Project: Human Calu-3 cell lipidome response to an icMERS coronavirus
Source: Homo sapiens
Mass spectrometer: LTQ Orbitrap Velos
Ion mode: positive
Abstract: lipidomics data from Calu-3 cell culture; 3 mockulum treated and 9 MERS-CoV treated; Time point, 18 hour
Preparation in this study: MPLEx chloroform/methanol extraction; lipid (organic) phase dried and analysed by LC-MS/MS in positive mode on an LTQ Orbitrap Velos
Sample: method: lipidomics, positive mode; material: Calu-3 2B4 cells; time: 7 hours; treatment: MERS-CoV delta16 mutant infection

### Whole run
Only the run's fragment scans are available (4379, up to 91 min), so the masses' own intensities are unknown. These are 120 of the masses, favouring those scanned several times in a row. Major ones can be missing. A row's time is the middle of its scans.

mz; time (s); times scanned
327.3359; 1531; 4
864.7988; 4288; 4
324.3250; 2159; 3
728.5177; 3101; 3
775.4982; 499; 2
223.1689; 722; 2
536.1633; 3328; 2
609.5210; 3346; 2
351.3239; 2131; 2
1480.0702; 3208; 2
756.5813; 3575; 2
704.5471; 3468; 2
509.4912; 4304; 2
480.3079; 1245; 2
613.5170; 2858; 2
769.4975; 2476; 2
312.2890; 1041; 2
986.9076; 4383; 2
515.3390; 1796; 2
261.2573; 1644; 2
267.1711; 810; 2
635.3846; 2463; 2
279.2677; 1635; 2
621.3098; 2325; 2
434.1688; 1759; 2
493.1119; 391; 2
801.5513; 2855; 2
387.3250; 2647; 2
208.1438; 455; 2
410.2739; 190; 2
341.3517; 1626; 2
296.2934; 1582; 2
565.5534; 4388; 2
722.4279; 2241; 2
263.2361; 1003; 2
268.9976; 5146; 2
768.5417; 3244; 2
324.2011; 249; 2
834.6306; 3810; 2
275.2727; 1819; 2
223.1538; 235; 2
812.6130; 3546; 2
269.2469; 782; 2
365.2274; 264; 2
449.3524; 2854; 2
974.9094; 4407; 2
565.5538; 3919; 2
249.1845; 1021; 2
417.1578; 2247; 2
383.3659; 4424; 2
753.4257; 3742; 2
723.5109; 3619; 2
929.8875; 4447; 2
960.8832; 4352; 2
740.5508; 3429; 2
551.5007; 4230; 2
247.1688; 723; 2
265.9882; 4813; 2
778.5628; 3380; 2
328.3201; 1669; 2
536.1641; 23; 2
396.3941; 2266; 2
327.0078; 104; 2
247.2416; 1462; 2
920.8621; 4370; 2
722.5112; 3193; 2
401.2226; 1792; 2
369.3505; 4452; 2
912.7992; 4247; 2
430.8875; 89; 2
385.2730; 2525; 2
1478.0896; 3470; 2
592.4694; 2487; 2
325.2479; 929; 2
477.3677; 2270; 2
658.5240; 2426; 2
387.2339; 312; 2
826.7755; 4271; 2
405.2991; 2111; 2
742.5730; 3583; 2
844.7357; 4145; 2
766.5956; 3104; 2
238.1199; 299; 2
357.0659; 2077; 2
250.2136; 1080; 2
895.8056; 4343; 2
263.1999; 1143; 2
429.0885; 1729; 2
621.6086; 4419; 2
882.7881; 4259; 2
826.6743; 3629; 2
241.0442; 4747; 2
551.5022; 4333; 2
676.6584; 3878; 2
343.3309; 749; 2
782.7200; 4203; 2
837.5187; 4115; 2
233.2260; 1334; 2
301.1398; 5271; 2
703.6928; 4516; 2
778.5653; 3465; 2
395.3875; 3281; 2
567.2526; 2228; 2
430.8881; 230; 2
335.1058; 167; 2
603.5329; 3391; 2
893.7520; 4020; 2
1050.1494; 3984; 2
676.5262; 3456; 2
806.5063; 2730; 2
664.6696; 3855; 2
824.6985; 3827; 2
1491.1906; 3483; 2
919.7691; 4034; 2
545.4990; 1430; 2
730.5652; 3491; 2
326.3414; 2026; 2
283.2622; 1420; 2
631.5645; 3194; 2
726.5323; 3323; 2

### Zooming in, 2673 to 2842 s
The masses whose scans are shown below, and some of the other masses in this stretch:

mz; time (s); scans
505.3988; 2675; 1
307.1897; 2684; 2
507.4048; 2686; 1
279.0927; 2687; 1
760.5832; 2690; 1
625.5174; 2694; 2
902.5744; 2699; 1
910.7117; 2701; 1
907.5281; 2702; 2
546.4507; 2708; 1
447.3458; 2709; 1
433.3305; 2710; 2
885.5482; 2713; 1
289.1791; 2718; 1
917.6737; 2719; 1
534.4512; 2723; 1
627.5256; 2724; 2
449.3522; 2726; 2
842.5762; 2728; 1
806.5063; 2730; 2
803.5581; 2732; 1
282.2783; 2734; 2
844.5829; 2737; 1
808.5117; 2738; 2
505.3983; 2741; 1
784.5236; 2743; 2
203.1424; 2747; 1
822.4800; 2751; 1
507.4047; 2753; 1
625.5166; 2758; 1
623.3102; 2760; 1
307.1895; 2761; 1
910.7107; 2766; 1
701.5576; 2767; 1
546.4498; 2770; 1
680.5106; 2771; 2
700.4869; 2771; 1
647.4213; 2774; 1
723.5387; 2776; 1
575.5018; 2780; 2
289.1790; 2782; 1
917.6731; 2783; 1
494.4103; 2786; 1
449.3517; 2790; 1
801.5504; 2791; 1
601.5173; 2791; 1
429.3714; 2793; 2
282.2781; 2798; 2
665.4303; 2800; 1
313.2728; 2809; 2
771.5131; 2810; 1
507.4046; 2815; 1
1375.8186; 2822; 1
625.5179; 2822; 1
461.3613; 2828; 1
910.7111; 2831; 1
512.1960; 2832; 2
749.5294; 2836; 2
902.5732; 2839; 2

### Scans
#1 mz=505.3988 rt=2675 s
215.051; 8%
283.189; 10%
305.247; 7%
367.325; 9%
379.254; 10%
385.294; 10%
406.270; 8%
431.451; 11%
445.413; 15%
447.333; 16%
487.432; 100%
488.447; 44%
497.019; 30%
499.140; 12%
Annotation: Best ion formula, uncertain: C30H53N2O4+. A better scan would help confirm this.

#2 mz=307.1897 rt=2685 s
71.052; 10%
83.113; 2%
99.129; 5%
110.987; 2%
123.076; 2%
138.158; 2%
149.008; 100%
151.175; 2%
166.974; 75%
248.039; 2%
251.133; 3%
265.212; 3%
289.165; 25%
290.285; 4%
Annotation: Composition C18H27O4+; not identified further. A better scan would help confirm this. Some main peaks are unassigned, so the spectrum may be mixed.

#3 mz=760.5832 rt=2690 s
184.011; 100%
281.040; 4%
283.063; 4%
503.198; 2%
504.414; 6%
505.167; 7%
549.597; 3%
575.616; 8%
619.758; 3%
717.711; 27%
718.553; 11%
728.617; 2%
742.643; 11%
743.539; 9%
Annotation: Best ion formula, uncertain: C42H83NO8P+. A better scan would help confirm this. Some main peaks are unassigned, so the spectrum may be mixed.

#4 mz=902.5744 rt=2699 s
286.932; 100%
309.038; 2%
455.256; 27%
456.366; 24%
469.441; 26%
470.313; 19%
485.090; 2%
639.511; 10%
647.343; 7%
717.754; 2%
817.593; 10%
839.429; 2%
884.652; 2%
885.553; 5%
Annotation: Composition C47H85NO13P+; not identified further. This ion alone may not settle the call.

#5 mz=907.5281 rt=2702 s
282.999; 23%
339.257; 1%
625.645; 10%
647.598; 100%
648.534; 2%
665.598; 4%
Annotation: Tentatively the lipid PI 38:5 (C47H81O13P, [M+Na]+). This ion alone may not settle the call. Confidence 0.67.
Fragment ions: 647.598 C42H79O4+

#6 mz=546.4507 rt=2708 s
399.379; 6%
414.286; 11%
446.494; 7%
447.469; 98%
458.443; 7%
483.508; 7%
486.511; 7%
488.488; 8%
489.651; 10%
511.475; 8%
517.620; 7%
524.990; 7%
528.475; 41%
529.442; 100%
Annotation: Best ion formula, uncertain: C34H60NO4+. A better scan would help confirm this. Some main peaks are unassigned, so the spectrum may be mixed.

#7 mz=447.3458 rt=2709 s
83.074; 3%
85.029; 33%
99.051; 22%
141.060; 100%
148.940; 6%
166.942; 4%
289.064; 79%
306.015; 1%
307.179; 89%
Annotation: Best ion formula, uncertain: C28H47O4+. Some main peaks are unassigned, so the spectrum may be mixed.

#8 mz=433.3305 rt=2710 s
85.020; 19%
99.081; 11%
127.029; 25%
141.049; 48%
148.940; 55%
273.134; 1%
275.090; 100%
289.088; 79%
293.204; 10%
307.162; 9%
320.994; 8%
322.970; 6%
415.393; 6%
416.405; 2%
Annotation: Best ion formula, uncertain: C27H45O4+. A better scan would help confirm this. Some main peaks are unassigned, so the spectrum may be mixed.

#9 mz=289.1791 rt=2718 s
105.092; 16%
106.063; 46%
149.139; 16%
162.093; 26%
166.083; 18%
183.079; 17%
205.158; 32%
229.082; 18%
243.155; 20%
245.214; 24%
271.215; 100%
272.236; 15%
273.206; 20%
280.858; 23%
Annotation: Best ion formula, uncertain: C18H25O3+.

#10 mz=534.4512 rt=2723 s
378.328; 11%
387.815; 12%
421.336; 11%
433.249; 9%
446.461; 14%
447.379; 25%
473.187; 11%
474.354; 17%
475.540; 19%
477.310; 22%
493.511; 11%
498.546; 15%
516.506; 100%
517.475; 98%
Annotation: Best ion formula, uncertain: C33H60NO4+. A better scan would help confirm this. Some main peaks are unassigned, so the spectrum may be mixed.

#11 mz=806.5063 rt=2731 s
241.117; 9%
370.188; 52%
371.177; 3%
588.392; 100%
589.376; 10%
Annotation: C48H69N3NaO6+; most likely C48H69N3O6 as [M+Na]+. No structure assigned. Confidence 0.75. Class: Benzene and substituted derivatives. A better scan would help confirm this.
Fragment ions: 589.376 C38H50N2NaO2+; 370.188 C22H25N3NaO+

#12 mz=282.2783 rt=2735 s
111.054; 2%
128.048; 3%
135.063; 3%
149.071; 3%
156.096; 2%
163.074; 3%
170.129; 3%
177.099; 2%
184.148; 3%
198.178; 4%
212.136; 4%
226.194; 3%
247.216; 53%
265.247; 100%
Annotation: Best ion formula, uncertain: C18H36NO+. Some main peaks are unassigned, so the spectrum may be mixed.

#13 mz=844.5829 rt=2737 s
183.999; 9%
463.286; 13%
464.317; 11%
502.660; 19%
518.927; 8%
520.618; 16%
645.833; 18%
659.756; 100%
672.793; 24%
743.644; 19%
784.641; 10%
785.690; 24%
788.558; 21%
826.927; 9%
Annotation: Best ion formula, uncertain: C49H83NO8P+. Some main peaks are unassigned, so the spectrum may be mixed.

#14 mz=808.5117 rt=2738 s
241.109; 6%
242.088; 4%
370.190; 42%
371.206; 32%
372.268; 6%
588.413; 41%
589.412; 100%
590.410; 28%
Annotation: Best ion formula, uncertain: C48H69N3NaO6+. What was isolated is the M+2 isotope of that ion. Confidence 0.60.

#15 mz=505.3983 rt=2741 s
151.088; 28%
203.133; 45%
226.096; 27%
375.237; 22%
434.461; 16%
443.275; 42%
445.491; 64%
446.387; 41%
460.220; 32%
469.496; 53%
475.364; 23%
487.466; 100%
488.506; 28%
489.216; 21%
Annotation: Best ion formula, uncertain: C30H53N2O4+. A better scan would help confirm this.

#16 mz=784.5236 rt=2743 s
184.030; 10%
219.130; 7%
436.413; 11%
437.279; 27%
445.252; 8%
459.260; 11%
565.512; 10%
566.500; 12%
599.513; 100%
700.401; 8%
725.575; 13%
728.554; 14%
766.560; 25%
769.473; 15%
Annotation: Best ion formula, uncertain: C48H70N3O6+. This ion alone may not settle the call.

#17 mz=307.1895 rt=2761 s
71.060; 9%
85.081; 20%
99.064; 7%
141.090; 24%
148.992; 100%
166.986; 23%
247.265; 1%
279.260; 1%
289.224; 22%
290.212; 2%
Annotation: Best ion formula, uncertain: C18H27O4+. A better scan would help confirm this. Some main peaks are unassigned, so the spectrum may be mixed.

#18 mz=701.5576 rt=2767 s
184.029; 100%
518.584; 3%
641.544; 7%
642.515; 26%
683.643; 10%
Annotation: Best ion formula, uncertain: C39H78N2O6P+. A better scan would help confirm this.

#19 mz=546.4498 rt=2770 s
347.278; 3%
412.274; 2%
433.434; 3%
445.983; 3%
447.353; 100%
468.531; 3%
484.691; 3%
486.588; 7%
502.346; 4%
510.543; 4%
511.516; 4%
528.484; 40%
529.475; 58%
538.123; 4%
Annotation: Best ion formula, uncertain: C34H60NO4+.

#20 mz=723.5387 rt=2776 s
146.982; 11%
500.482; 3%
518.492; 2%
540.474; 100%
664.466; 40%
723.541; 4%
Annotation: Tentatively the lipid SM 34:2;O2 (C39H77N2O6P, [M+Na]+). Confidence 0.55.
Fragment ions: 723.541 precursor; 664.466 C36H68NNaO6P+; 540.474 C34H63NNaO2+; 146.982 C2H5NaO4P+

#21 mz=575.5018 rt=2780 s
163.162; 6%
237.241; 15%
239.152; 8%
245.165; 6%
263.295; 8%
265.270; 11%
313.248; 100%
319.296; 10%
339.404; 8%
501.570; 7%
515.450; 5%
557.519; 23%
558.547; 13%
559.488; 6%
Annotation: Composition C37H67O4+; not identified further. A better scan would help confirm this.

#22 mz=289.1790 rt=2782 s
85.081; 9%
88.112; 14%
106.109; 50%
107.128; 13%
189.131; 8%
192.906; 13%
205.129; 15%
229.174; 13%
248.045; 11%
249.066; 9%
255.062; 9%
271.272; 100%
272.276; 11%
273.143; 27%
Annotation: Composition C18H25O3+; not identified further. A better scan would help confirm this. Some main peaks are unassigned, so the spectrum may be mixed.

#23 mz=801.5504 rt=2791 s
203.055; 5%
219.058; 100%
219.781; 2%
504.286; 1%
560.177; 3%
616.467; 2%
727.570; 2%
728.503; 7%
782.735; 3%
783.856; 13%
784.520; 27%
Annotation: Best ion formula, uncertain: C48H73N4O6+. This ion alone may not settle the call. Some main peaks are unassigned, so the spectrum may be mixed.

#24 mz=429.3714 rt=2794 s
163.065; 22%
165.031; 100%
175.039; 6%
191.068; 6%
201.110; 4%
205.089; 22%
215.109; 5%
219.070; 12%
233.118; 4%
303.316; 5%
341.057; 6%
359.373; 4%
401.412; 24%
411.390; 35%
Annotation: Composition C29H49O2+; not identified further. A better scan would help confirm this. Some main peaks are unassigned, so the spectrum may be mixed.

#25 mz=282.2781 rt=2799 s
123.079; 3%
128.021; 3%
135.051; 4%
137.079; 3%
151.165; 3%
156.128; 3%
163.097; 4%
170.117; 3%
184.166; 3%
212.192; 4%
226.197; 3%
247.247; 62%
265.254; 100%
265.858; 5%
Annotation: Composition C18H36NO+; not identified further. A better scan would help confirm this.

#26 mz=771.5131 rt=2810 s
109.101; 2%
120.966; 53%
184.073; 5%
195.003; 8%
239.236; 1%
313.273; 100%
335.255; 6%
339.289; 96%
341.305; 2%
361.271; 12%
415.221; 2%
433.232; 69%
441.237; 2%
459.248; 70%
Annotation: Best ion formula, uncertain: C40H77NaO10P+.
Fragment ions: 459.248 C21H41NaO7P+; 433.232 C19H39NaO7P+; 361.271 C21H38NaO3+; 339.289 C21H39O3+; 335.255 C19H36NaO3+; 313.273 C19H37O3+; 195.003 C3H9NaO6P+

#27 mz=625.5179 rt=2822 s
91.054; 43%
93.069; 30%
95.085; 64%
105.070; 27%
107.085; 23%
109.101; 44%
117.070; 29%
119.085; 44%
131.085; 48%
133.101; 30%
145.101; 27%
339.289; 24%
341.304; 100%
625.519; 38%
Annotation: Best ion formula, uncertain: C41H69O4+.
Fragment ions: 625.519 precursor; 341.304 C21H41O3+; 339.289 C21H39O3+; 145.101 C11H13+; 133.101 C10H13+; 131.085 C10H11+; 119.085 C9H11+; 117.070 C9H9+; 109.101 C8H13+; 107.085 C8H11+; 105.070 C8H9+; 95.085 C7H11+; 93.069 C7H9+; 91.054 C7H7+

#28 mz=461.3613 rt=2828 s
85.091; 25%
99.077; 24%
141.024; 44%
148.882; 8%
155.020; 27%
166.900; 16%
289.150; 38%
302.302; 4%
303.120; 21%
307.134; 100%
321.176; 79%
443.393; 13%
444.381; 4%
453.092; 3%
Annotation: Composition C29H49O4+; not identified further. A better scan would help confirm this. Some main peaks are unassigned, so the spectrum may be mixed.

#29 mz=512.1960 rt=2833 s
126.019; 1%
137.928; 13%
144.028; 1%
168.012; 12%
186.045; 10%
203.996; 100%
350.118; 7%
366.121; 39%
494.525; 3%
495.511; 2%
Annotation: Composition C20H34NO14+; not identified further. A better scan would help confirm this. Some main peaks are unassigned, so the spectrum may be mixed.

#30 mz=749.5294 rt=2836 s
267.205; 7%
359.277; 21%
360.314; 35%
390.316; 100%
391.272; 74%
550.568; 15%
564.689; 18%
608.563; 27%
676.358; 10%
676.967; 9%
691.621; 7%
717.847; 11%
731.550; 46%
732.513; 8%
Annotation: Best ion formula, uncertain: C40H78O10P+. A better scan would help confirm this.

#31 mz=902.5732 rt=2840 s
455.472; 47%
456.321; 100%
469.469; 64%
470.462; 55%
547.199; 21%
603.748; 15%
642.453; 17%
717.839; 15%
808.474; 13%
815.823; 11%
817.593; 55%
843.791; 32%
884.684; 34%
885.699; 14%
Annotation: Best ion formula, uncertain: C47H85NO13P+.

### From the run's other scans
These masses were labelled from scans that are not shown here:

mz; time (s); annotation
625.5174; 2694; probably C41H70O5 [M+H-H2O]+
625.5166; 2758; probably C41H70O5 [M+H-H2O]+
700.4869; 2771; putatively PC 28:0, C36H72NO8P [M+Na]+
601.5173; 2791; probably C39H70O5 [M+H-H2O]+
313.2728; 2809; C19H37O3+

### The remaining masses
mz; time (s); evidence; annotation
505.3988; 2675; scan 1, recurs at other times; tentatively C30H53N2O4+ (perhaps background, or a peak's tail)
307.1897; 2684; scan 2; probably C18H27O4+ (the spectrum may be mixed)
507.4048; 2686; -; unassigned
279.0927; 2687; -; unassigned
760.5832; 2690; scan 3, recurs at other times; tentatively C42H83NO8P+ (the spectrum may be mixed) (perhaps background, or a peak's tail)
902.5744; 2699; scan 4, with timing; probably [M+NH4]+ of the molecule that gives 907.5281 (tentatively PI 38:5)
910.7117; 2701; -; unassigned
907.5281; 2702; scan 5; tentatively PI 38:5, C47H81O13P [M+Na]+
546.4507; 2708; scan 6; tentatively C34H60NO4+ (the spectrum may be mixed)
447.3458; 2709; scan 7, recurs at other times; tentatively C28H47O4+ (the spectrum may be mixed) (perhaps background, or a peak's tail)
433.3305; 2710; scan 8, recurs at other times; tentatively C27H45O4+ (the spectrum may be mixed) (perhaps background, or a peak's tail)
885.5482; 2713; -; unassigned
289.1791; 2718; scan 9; tentatively C18H25O3+
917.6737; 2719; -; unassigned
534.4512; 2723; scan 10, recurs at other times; tentatively C33H60NO4+ (the spectrum may be mixed) (perhaps background, or a peak's tail)
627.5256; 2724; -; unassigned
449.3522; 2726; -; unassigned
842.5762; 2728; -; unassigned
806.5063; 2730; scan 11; probably C48H69N3O6 [M+Na]+
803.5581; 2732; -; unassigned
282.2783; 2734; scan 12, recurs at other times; tentatively C18H36NO+ (the spectrum may be mixed) (perhaps background, or a peak's tail)
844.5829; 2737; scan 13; tentatively C49H83NO8P+ (the spectrum may be mixed)
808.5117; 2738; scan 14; perhaps an isotope peak of C48H69N3NaO6+
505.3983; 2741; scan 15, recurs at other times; tentatively C30H53N2O4+ (perhaps background, or a peak's tail)
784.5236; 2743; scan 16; tentatively C48H70N3O6+
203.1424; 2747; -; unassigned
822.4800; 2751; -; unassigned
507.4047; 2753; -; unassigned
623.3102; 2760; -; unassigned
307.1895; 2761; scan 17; tentatively C18H27O4+ (the spectrum may be mixed)
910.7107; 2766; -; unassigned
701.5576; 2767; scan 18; tentatively C39H78N2O6P+
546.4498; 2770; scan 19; tentatively C34H60NO4+
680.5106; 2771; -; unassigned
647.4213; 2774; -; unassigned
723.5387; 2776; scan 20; tentatively SM 34:2;O2, C39H77N2O6P [M+Na]+
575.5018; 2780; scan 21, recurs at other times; probably C37H67O4+ (perhaps background, or a peak's tail)
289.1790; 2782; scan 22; probably C18H25O3+ (the spectrum may be mixed)
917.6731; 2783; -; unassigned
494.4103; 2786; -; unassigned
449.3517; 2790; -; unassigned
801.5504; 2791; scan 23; tentatively C48H73N4O6+ (the spectrum may be mixed)
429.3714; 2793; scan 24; probably C29H49O2+ (the spectrum may be mixed)
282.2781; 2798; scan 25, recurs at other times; probably C18H36NO+ (perhaps background, or a peak's tail)
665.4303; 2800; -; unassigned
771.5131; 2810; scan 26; tentatively C40H77NaO10P+
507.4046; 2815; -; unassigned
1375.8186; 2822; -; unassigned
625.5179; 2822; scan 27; tentatively C41H69O4+
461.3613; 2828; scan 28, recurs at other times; probably C29H49O4+ (the spectrum may be mixed) (perhaps background, or a peak's tail)
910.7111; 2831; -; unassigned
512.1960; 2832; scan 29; probably C20H34NO14+ (the spectrum may be mixed)
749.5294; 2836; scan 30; tentatively C40H78O10P+
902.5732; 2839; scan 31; tentatively C47H85NO13P+

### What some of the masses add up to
- At 2702 s, 2 masses probably come from one molecule, tentatively PI 38:5 (C47H81O13P): 907.5281 [M+Na]+ and 902.5744 [M+NH4]+.